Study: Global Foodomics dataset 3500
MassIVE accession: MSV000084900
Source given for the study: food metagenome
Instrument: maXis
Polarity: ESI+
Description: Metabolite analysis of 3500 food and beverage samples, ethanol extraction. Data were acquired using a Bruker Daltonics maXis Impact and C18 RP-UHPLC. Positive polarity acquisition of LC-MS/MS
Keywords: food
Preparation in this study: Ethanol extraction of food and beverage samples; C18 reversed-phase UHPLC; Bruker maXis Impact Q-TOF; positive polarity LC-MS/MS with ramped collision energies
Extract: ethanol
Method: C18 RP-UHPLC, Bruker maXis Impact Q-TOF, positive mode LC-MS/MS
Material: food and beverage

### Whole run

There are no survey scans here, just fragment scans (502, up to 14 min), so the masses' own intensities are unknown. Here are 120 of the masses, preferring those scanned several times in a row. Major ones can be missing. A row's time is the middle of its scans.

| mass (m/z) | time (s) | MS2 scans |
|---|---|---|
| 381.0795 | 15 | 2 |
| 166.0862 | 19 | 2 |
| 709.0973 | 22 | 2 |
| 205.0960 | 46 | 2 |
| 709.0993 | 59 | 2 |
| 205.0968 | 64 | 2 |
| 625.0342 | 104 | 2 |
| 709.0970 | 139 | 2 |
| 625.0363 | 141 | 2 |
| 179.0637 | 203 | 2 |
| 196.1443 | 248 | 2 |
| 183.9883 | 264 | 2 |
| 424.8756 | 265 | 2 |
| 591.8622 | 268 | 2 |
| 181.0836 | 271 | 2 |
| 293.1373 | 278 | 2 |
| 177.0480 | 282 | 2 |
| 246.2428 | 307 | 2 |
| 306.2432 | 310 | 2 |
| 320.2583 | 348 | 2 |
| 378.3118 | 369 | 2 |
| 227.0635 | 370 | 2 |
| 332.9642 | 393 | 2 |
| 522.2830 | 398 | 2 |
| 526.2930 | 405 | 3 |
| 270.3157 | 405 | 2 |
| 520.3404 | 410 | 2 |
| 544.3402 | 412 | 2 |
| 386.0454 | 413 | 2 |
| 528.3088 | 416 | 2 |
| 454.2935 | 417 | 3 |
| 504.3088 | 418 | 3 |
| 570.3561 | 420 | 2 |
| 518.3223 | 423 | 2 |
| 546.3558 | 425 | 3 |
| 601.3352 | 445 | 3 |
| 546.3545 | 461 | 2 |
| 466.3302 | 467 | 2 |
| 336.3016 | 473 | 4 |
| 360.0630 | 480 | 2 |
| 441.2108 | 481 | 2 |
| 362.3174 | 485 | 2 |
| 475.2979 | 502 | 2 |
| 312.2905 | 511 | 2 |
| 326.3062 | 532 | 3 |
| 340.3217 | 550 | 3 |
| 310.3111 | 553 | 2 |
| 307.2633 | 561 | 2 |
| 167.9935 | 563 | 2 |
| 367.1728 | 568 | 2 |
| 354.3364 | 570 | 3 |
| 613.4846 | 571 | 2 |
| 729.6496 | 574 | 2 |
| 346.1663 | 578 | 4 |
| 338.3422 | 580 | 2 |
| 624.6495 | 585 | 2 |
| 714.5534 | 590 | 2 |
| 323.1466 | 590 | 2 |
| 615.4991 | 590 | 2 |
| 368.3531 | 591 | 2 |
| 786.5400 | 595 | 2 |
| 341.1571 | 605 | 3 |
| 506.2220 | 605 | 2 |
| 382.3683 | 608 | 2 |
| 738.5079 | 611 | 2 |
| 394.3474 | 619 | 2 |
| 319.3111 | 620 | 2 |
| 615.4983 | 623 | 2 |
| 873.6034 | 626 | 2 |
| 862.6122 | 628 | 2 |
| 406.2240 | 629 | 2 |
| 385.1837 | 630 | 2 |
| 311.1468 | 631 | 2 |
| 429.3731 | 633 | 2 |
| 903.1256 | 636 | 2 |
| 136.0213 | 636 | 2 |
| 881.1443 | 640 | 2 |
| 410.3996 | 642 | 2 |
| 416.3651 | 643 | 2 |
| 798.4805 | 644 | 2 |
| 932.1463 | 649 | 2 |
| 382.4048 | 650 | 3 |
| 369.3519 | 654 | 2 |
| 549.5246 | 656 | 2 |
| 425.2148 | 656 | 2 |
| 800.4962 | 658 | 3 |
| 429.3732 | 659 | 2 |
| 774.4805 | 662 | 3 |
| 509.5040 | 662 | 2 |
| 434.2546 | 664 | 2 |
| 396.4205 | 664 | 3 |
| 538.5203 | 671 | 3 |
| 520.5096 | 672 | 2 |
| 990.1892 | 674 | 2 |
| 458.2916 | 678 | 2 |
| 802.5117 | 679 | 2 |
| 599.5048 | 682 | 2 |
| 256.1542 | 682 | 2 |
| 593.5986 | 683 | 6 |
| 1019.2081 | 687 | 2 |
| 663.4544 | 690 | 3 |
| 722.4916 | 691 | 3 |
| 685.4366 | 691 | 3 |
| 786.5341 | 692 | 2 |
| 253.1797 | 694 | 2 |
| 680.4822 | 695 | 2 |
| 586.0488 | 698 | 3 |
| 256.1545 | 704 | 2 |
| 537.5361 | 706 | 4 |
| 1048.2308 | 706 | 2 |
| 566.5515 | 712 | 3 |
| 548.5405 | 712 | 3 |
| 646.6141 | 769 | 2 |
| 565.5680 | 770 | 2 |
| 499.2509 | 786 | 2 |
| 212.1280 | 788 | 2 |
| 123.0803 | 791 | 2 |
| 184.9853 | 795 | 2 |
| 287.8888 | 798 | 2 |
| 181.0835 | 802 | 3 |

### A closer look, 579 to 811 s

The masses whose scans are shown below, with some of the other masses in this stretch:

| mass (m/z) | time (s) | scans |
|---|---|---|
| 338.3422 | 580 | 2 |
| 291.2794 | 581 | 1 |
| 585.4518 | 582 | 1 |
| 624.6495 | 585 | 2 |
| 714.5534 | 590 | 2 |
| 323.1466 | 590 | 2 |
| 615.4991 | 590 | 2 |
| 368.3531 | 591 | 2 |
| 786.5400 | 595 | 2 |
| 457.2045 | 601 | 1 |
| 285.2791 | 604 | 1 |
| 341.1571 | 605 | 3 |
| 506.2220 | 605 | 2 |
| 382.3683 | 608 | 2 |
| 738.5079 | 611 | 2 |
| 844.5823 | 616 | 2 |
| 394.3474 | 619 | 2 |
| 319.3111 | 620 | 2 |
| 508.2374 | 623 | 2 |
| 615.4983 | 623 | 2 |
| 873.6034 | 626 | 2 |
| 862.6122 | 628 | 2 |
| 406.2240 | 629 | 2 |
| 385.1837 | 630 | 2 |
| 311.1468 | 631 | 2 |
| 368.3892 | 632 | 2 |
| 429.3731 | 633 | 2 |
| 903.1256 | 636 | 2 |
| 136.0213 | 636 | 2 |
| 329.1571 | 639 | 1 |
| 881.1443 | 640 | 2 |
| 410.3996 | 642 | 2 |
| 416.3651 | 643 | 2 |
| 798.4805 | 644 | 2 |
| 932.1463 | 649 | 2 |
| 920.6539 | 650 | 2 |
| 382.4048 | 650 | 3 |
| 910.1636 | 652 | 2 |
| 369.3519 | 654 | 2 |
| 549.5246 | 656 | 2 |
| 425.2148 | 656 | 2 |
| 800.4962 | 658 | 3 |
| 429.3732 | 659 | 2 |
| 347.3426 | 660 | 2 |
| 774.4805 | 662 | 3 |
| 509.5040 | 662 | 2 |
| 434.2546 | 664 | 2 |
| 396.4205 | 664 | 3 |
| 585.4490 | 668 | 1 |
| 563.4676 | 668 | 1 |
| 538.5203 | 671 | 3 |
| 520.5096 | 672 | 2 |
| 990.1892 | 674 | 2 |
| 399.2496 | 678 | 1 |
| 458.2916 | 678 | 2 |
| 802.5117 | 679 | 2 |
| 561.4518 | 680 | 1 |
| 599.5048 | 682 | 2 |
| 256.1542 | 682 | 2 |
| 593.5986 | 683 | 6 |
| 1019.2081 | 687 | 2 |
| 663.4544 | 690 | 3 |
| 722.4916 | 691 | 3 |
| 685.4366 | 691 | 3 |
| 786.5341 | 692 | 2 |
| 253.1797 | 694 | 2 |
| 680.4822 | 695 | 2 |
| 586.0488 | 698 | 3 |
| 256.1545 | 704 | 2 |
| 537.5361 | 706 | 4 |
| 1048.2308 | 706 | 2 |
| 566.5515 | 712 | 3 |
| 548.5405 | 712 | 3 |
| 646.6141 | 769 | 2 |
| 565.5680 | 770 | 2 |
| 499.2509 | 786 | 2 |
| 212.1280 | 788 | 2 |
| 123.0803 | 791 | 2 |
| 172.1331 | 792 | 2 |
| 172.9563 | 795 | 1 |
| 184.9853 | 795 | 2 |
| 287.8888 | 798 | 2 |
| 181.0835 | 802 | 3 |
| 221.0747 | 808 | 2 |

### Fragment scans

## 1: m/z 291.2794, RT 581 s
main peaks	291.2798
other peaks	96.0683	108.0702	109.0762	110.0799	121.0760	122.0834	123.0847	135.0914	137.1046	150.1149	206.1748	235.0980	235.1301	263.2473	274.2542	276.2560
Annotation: Composition C19H35N2+; not identified further. Confidence 0.99.
Peak formulas, by exact mass: 109.0762 C6H9N2+; 121.0760 C7H9N2+; 122.0834 C7H10N2+•; 135.0914 C8H11N2+; 263.2473 C17H31N2+ (C2H4 lost); 274.2542 C19H32N+ (NH3 lost); 276.2560 C18H32N2+•; 291.2798 C19H35N2+ (precursor)

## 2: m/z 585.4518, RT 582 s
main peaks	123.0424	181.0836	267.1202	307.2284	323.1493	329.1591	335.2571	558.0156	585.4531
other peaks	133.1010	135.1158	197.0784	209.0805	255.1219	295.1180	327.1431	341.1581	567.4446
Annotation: Composition C37H61O5+; not identified further. A better scan would help confirm this.

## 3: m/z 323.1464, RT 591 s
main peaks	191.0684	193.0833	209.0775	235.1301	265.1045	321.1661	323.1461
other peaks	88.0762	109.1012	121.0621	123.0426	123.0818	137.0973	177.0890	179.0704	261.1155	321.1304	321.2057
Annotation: Tentative composition C15H24NaO6+. A better scan would help confirm this. Confidence 0.74.
Peak formulas, by exact mass: 109.1012 C8H13+; 121.0621 C6H10NaO+; 177.0890 C9H14NaO2+; 179.0704 C10H11O3+; 191.0684 C9H12NaO3+; 193.0833 C9H14NaO3+; 209.0775 C9H14NaO4+; 235.1301 C12H20NaO3+ (C3H4O3 lost); 265.1045 C12H18NaO5+ (C3H6O lost); 323.1461 C15H24NaO6+ (precursor)

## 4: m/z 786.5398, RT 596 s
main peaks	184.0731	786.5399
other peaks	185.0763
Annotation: Tentative composition C46H77NO7P+. Another ion of the same compound would help confirm this. Confidence 0.56.
Peak formulas, by exact mass: 184.0731 C5H15NO4P+; 786.5399 C46H77NO7P+ (precursor)

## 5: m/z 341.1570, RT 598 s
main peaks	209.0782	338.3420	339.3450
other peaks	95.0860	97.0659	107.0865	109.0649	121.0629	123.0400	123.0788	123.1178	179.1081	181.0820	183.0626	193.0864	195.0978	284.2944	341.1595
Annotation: Tentative composition C15H26NaO7+. Another ion of the same compound would help confirm this.

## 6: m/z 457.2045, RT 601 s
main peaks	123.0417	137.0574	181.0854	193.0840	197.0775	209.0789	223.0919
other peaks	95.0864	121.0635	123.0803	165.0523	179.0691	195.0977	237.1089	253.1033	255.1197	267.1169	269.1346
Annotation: Likely formula C20H34O10 ([M+Na]+, ion C20H34NaO10+). A better scan would help confirm this. Confidence 0.80.
Peak formulas, by exact mass: 95.0864 C7H11+; 137.0574 C6H10NaO2+; 165.0523 C7H10NaO3+; 181.0854 C10H13O3+; 193.0840 C9H14NaO3+; 197.0775 C8H14NaO4+; 209.0789 C9H14NaO4+; 237.1089 C11H18NaO4+; 253.1033 C11H18NaO5+; 255.1197 C11H20NaO5+; 269.1346 C12H22NaO5+

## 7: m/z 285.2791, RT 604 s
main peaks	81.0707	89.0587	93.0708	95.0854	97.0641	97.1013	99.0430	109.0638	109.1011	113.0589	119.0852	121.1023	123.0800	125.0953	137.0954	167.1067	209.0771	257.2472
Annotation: Composition C18H37O2+; not identified further.

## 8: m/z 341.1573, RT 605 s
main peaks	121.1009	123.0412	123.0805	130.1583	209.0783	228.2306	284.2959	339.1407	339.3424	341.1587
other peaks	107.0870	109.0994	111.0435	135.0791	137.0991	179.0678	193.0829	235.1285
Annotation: Composition C15H26NaO7+; not identified further. Another ion of the same compound would help confirm this. Confidence 0.91.
Peak formulas, by exact mass: 111.0435 C6H7O2+; 121.1009 C9H13+; 179.0678 C8H12NaO3+; 193.0829 C9H14NaO3+; 209.0783 C9H14NaO4+; 341.1587 C15H26NaO7+ (precursor)

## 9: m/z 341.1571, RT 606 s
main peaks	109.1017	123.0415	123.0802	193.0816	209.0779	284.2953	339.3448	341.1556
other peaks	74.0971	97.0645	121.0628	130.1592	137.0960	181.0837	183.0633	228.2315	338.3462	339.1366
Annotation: Composition C15H26NaO7+; not identified further. Another ion of the same compound would help confirm this. Confidence 0.91.
Peak formulas, by exact mass: 97.0645 C6H9O+; 109.1017 C8H13+; 121.0628 C6H10NaO+; 137.0960 C9H13O+; 181.0837 C8H14NaO3+; 183.0633 C7H12NaO4+; 209.0779 C9H14NaO4+; 341.1556 C15H26NaO7+ (precursor)

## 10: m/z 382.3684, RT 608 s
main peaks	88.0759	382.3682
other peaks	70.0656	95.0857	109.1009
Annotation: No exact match. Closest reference: Ala-C20:0, CCCCCCCCCCCCCCCCCCCC(=O)NC(C)C(=O)O ([M+H]+ 384.3472), shifted by -1.9793 (+CH2 -O). Ion C24H48NO2+, neutral C24H47NO2. The link is tentative.
Peak formulas, by exact mass: 88.0759 C4H10NO+; 95.0857 C7H11+; 109.1009 C8H13+; 382.3682 C24H48NO2+ (precursor)

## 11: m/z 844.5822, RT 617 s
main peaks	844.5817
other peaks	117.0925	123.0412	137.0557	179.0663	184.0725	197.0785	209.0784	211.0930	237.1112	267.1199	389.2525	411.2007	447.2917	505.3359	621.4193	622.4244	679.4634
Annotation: Level 4: C49H83NO8P+.
Peak formulas, by exact mass: 184.0725 C5H15NO4P+; 237.1112 C13H17O4+; 622.4244 C35H61NO6P+; 844.5817 C49H83NO8P+ (precursor)

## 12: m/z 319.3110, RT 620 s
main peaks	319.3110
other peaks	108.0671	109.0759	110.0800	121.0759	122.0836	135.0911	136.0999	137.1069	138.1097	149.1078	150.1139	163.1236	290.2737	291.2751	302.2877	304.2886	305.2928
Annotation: Composition C21H39N2+; not identified further. Confidence 0.99.
Peak formulas, by exact mass: 109.0759 C6H9N2+; 121.0759 C7H9N2+; 122.0836 C7H10N2+•; 135.0911 C8H11N2+; 136.0999 C8H12N2+•; 137.1069 C8H13N2+; 149.1078 C9H13N2+; 163.1236 C10H15N2+; 304.2886 C20H36N2+•; 319.3110 C21H39N2+ (precursor)

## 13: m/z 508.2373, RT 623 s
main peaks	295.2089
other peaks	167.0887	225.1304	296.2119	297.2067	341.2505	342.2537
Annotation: Tentative formulas, best first: C26H38NO7S+, score 0.66. Assuming C26H38NO7S+: peaks explained: 297.2067 C17H29O4+, 295.2089 C18H31OS+, 225.1304 C13H21OS+, 167.0887 C10H15S+. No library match.

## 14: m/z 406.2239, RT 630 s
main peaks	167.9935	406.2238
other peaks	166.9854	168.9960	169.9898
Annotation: Tentative composition C23H36NOS2+. Confidence 0.50.
Peak formulas, by exact mass: 167.9935 C7H6NS2+; 406.2238 C23H36NOS2+ (precursor)
Structure candidates for C23H35NOS2 [M+H]+, most likely first: 15% CCCCCCCCCCCCCCCC(=O)Sc1nc2ccccc2s1 (in silico); 85% something else

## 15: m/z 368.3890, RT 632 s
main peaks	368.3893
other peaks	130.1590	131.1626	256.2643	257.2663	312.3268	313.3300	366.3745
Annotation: Likely formula C24H49NO ([M+H]+, ion C24H50NO+). Confidence 0.99. Class: Fatty Acyls.
Peak formulas, by exact mass: 130.1590 C8H20N+; 256.2643 C16H34NO+; 312.3268 C20H42NO+ (C4H8 lost); 368.3893 C24H50NO+ (precursor)
Structure candidates for C24H49NO [M+H]+, most likely first: 29% N,N-dibutylhexadecanamide, CCCCCCCCCCCCCCCC(=O)N(CCCC)CCCC; 10% CCCCCCCCCCCCCCCC(=O)N(CC(C)C)CC(C)C (in silico); 61% something else

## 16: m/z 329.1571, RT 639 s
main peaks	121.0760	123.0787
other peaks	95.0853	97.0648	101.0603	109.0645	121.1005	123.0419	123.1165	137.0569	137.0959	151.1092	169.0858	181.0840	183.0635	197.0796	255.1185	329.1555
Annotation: Tentative composition C14H26NaO7+. Another ion of the same compound would help confirm this. Confidence 0.69.
Peak formulas, by exact mass: 95.0853 C7H11+; 97.0648 C6H9O+; 101.0603 C5H9O2+; 109.0645 C7H9O+; 121.1005 C9H13+; 123.1165 C9H15+; 137.0569 C6H10NaO2+; 137.0959 C9H13O+; 151.1092 C8H16NaO+; 169.0858 C9H13O3+; 181.0840 C8H14NaO3+; 183.0635 C7H12NaO4+; 329.1555 C14H26NaO7+ (precursor)

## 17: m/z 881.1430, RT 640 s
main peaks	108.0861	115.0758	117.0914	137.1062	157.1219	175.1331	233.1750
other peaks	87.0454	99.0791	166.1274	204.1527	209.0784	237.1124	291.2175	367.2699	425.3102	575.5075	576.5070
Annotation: Small ions: 117.0914 C6H13O2+, 115.0758 C6H11O2+. No formula scored well. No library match.

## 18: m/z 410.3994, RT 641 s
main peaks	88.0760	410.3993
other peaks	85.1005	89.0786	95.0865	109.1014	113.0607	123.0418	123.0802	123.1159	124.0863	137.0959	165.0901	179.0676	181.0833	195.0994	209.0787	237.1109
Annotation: Tentative formulas, best first: C26H52NO2+, score 0.76. The first would be C26H51NO2 as [M+H]+. Assuming C26H52NO2+: assigned product ions: 137.0959 C9H13O+, 123.1159 C9H15+, 113.0607 C6H9O2+, 109.1014 C8H13+, 95.0865 C7H11+, 88.0760 C4H10NO+, 85.1005 C6H13+. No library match.

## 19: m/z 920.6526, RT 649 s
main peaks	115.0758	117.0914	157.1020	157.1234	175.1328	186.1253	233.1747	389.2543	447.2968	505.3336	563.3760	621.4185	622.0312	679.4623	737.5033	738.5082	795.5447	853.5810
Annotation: Small ions: 157.1020 C12H13+, 117.0914 C6H13O2+, 115.0758 C6H11O2+. No formula scored well. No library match.

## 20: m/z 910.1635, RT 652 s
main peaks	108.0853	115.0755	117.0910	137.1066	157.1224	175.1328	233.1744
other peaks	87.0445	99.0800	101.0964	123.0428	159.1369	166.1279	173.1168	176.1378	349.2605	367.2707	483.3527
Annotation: Small ions: 157.1224 C9H17O2+, 137.1066 C8H13N2+, 117.0910 C6H13O2+, 115.0755 C6H11O2+, 101.0964 C6H13O+, 87.0445 C4H7O2+. No formula scored well. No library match.

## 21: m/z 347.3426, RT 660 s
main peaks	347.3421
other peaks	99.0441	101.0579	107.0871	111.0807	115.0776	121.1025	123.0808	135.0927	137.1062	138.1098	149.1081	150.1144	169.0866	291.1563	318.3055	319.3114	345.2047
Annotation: Small ions: 111.0807 C7H11O+, 99.0441 C5H7O2+. No formula scored well. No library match.

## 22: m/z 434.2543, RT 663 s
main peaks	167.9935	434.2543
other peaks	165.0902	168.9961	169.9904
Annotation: Tentative composition C25H40NOS2+. Confidence 0.57.
Peak formulas, by exact mass: 167.9935 C7H6NS2+; 434.2543 C25H40NOS2+ (precursor)
Structure candidates for C25H39NOS2 [M+H]+, most likely first: 11% CCCCCCCCCCCCCCCCCC(=O)Sc1nc2ccccc2s1 (in silico); 89% something else

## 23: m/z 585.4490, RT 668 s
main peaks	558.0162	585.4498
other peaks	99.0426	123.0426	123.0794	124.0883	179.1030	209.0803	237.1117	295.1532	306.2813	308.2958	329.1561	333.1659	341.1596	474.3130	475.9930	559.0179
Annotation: Tentative composition C35H62NaO5+. Another ion of the same compound would help confirm this.

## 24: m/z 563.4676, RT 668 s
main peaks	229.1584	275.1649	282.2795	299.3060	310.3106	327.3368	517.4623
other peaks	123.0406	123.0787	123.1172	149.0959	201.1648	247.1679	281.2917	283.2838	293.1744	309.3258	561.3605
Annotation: Mass differences fit CH2O2 to 517.4623. Small ions: 123.1172 C9H15+. No formula scored well. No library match.

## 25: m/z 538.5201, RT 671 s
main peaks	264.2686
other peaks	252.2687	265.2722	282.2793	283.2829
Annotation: Fragments are those of a ceramide. Mass fits Cer 18:1;O2/16:0, C34H67NO3, as [M+H]+.
Peak formulas, by exact mass: 252.2687 C17H34N+; 264.2686 C18H34N+; 282.2793 C18H36NO+

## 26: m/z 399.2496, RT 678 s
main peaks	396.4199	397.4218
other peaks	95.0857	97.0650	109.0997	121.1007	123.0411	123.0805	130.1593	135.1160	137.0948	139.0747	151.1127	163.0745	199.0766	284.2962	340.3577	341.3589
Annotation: Small ions: 135.1160 C10H15+, 130.1593 C8H20N+, 121.1007 C9H13+, 97.0650 C6H9O+, 95.0857 C7H11+. No formula scored well. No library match.

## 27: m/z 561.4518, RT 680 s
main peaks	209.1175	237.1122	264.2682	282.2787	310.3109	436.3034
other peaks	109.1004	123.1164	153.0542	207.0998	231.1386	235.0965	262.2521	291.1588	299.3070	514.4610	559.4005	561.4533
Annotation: Small ions: 123.1164 C9H15+, 109.1004 C8H13+. No formula scored well. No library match.

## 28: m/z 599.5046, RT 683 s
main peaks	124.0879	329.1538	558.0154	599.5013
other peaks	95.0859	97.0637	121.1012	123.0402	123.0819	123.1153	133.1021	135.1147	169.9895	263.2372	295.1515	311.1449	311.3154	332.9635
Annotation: Tentative composition C39H67O4+.

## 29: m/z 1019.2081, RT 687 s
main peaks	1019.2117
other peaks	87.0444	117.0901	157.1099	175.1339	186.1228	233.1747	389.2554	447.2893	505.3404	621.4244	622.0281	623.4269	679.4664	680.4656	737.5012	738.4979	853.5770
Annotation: Small ions: 87.0444 C4H7O2+. No formula scored well. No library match.

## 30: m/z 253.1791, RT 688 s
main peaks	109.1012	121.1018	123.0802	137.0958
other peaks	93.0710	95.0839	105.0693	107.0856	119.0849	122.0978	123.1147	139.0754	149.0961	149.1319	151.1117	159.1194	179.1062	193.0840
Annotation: Likely formula C15H24O3 ([M+H]+, ion C15H25O3+). Confidence 0.88.
Peak formulas, by exact mass: 105.0693 C8H9+; 107.0856 C8H11+; 109.1012 C8H13+; 119.0849 C9H11+; 121.1018 C9H13+; 137.0958 C9H13O+; 139.0754 C8H11O2+; 149.0961 C10H13O+; 149.1319 C11H17+; 151.1117 C10H15O+; 179.1062 C11H15O2+ (C4H10O lost)

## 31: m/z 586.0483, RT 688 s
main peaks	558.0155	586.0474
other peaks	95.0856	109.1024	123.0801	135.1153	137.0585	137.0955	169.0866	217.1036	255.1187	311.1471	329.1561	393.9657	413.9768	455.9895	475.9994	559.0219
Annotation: Mass differences fit C2H4 to 558.0155. Small ions: 169.0866 C9H13O3+, 95.0856 C7H11+. No formula scored well. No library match.

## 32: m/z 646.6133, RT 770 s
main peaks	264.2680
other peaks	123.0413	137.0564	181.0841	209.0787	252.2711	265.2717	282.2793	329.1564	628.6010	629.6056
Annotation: [M+H]+ of Cer 18:1;O2/24:2, C42H79NO3 (rule-based lipid annotation). Double-bond positions are not determined.
Peak formulas, by exact mass: 264.2680 C18H34N+; 282.2793 C18H36NO+; 628.6010 C42H78NO2+ (H2O lost)

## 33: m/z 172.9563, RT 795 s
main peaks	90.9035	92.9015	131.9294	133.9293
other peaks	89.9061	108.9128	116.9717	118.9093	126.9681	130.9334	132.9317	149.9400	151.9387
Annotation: Reads as inorganic or metal-containing ion. Confidence 0.80.

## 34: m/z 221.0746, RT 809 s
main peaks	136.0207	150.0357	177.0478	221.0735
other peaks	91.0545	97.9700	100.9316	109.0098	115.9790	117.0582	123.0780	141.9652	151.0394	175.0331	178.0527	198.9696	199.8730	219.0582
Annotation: Tentatively 2-(4-Morpholinyl)benzothiazole, c1ccc2sc(N3CCOCC3)nc2c1 or a related isomer (C11H12N2OS, [M+H]+). Confidence 0.57. Class: Benzothiazoles. A better scan would help confirm this.
Peak formulas, by exact mass: 91.0545 C7H7+; 97.9700 C3NOS+; 109.0098 C6H5S+; 136.0207 C7H6NS+ (C4H7NO lost); 175.0331 C9H7N2S+ (C2H6O lost); 177.0478 C9H9N2S+ (C2H4O lost); 221.0735 C11H13N2OS+ (precursor)
Structure candidates for C11H12N2OS [M+H]+, most likely first: 48% 2-(4-Morpholinyl)benzothiazole, c1ccc2sc(N3CCOCC3)nc2c1; 52% something else

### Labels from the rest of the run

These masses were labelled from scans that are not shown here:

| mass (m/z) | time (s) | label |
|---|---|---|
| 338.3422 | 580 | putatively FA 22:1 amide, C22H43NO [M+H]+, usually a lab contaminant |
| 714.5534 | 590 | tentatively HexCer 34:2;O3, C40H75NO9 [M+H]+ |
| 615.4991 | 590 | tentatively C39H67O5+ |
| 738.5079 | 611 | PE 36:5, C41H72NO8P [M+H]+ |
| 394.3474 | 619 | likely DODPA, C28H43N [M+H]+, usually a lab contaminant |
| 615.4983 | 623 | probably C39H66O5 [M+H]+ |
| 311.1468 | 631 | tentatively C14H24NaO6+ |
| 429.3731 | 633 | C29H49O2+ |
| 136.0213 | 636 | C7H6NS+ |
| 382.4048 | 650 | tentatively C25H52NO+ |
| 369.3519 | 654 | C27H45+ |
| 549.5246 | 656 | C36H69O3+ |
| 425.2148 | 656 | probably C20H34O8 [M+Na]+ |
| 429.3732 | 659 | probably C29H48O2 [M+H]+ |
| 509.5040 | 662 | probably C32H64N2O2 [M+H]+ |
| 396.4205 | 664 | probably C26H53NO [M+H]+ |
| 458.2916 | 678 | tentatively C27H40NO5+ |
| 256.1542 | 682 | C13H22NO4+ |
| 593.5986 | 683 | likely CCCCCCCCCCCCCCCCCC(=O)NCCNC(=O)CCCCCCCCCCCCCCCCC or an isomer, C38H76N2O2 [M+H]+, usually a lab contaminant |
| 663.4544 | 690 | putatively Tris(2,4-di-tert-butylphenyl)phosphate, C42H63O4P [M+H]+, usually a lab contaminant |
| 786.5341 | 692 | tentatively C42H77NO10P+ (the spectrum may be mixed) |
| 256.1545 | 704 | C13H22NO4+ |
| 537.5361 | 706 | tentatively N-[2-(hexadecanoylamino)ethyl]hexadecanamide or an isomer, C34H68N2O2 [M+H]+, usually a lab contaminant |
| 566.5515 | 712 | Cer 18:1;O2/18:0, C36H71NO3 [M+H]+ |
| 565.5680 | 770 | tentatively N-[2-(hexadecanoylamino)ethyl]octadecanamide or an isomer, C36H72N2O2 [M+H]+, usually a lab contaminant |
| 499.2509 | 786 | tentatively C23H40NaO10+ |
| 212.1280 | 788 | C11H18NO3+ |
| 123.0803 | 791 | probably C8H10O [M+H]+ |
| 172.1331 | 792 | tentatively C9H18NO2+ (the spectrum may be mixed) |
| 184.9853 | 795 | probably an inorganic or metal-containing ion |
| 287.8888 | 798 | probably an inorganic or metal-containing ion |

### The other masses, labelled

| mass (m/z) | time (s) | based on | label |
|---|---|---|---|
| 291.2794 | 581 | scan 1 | C19H35N2+ |
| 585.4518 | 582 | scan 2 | probably C37H61O5+ |
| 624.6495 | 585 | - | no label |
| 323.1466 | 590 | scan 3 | tentatively C15H24NaO6+ |
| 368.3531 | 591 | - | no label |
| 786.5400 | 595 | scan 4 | tentatively C46H77NO7P+ |
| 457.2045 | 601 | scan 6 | probably C20H34O10 [M+Na]+ |
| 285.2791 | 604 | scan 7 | probably C18H37O2+ |
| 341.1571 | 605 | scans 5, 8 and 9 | tentatively C15H26NaO7+ |
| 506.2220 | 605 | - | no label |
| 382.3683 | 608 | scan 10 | probably C24H47NO2 [M+H]+ |
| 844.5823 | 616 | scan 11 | C49H83NO8P+ |
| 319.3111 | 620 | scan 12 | C21H39N2+ |
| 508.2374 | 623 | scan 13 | no label |
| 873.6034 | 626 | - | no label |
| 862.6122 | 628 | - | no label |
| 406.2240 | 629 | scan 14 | tentatively C23H36NOS2+ |
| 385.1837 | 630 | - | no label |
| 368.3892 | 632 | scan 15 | probably C24H49NO [M+H]+ |
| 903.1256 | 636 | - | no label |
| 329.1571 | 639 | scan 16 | tentatively C14H26NaO7+ |
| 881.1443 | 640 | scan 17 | no label |
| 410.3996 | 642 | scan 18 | no label |
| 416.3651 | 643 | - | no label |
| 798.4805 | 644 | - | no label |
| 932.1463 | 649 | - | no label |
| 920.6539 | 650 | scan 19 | no label |
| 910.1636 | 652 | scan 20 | no label |
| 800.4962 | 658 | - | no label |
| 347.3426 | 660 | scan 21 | no label |
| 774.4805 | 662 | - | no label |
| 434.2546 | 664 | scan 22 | tentatively C25H40NOS2+ |
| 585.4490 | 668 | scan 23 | tentatively C35H62NaO5+ |
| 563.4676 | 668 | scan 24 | no label |
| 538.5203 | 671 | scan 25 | Cer 18:1;O2/16:0, C34H67NO3 [M+H]+ |
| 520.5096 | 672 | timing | probably [M+H-H2O]+ of the molecule that gives 538.5203 (Cer 18:1;O2/16:0) |
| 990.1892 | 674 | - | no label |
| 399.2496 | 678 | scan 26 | no label |
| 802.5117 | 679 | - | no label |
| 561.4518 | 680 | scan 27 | no label |
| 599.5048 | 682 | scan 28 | tentatively C39H67O4+ |
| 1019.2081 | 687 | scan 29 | no label |
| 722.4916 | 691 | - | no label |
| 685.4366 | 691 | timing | probably [M+Na]+ of the molecule that gives 663.4544 (putatively Tris(2,4-di-tert-butylphenyl)phosphate), usually a lab contaminant |
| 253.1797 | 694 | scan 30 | probably C15H24O3 [M+H]+ |
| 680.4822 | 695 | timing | probably [M+NH4]+ of the molecule that gives 663.4544 (putatively Tris(2,4-di-tert-butylphenyl)phosphate), usually a lab contaminant |
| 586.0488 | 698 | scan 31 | no label |
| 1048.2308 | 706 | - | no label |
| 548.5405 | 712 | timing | probably [M+H-H2O]+ of the molecule that gives 566.5515 (Cer 18:1;O2/18:0) |
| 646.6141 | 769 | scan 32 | Cer 18:1;O2/24:2, C42H79NO3 [M+H]+ |
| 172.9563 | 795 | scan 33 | probably an inorganic or metal-containing ion |
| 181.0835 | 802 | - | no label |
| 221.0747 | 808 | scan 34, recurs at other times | tentatively 2-(4-Morpholinyl)benzothiazole or an isomer, C11H12N2OS [M+H]+, usually a lab contaminant (perhaps background, or a peak's tail) |

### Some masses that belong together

- At 671 s, 2 masses probably come from one molecule, Cer 18:1;O2/16:0 (C34H67NO3): 538.5203 [M+H]+ and 520.5096 [M+H-H2O]+.
- At 690 s, 3 masses probably come from one molecule, putatively Tris(2,4-di-tert-butylphenyl)phosphate (C42H63O4P), usually a lab contaminant: 663.4544 [M+H]+, 685.4366 [M+Na]+ and 680.4822 [M+NH4]+.
- At 712 s, 2 masses probably come from one molecule, Cer 18:1;O2/18:0 (C36H71NO3): 566.5515 [M+H]+ and 548.5405 [M+H-H2O]+.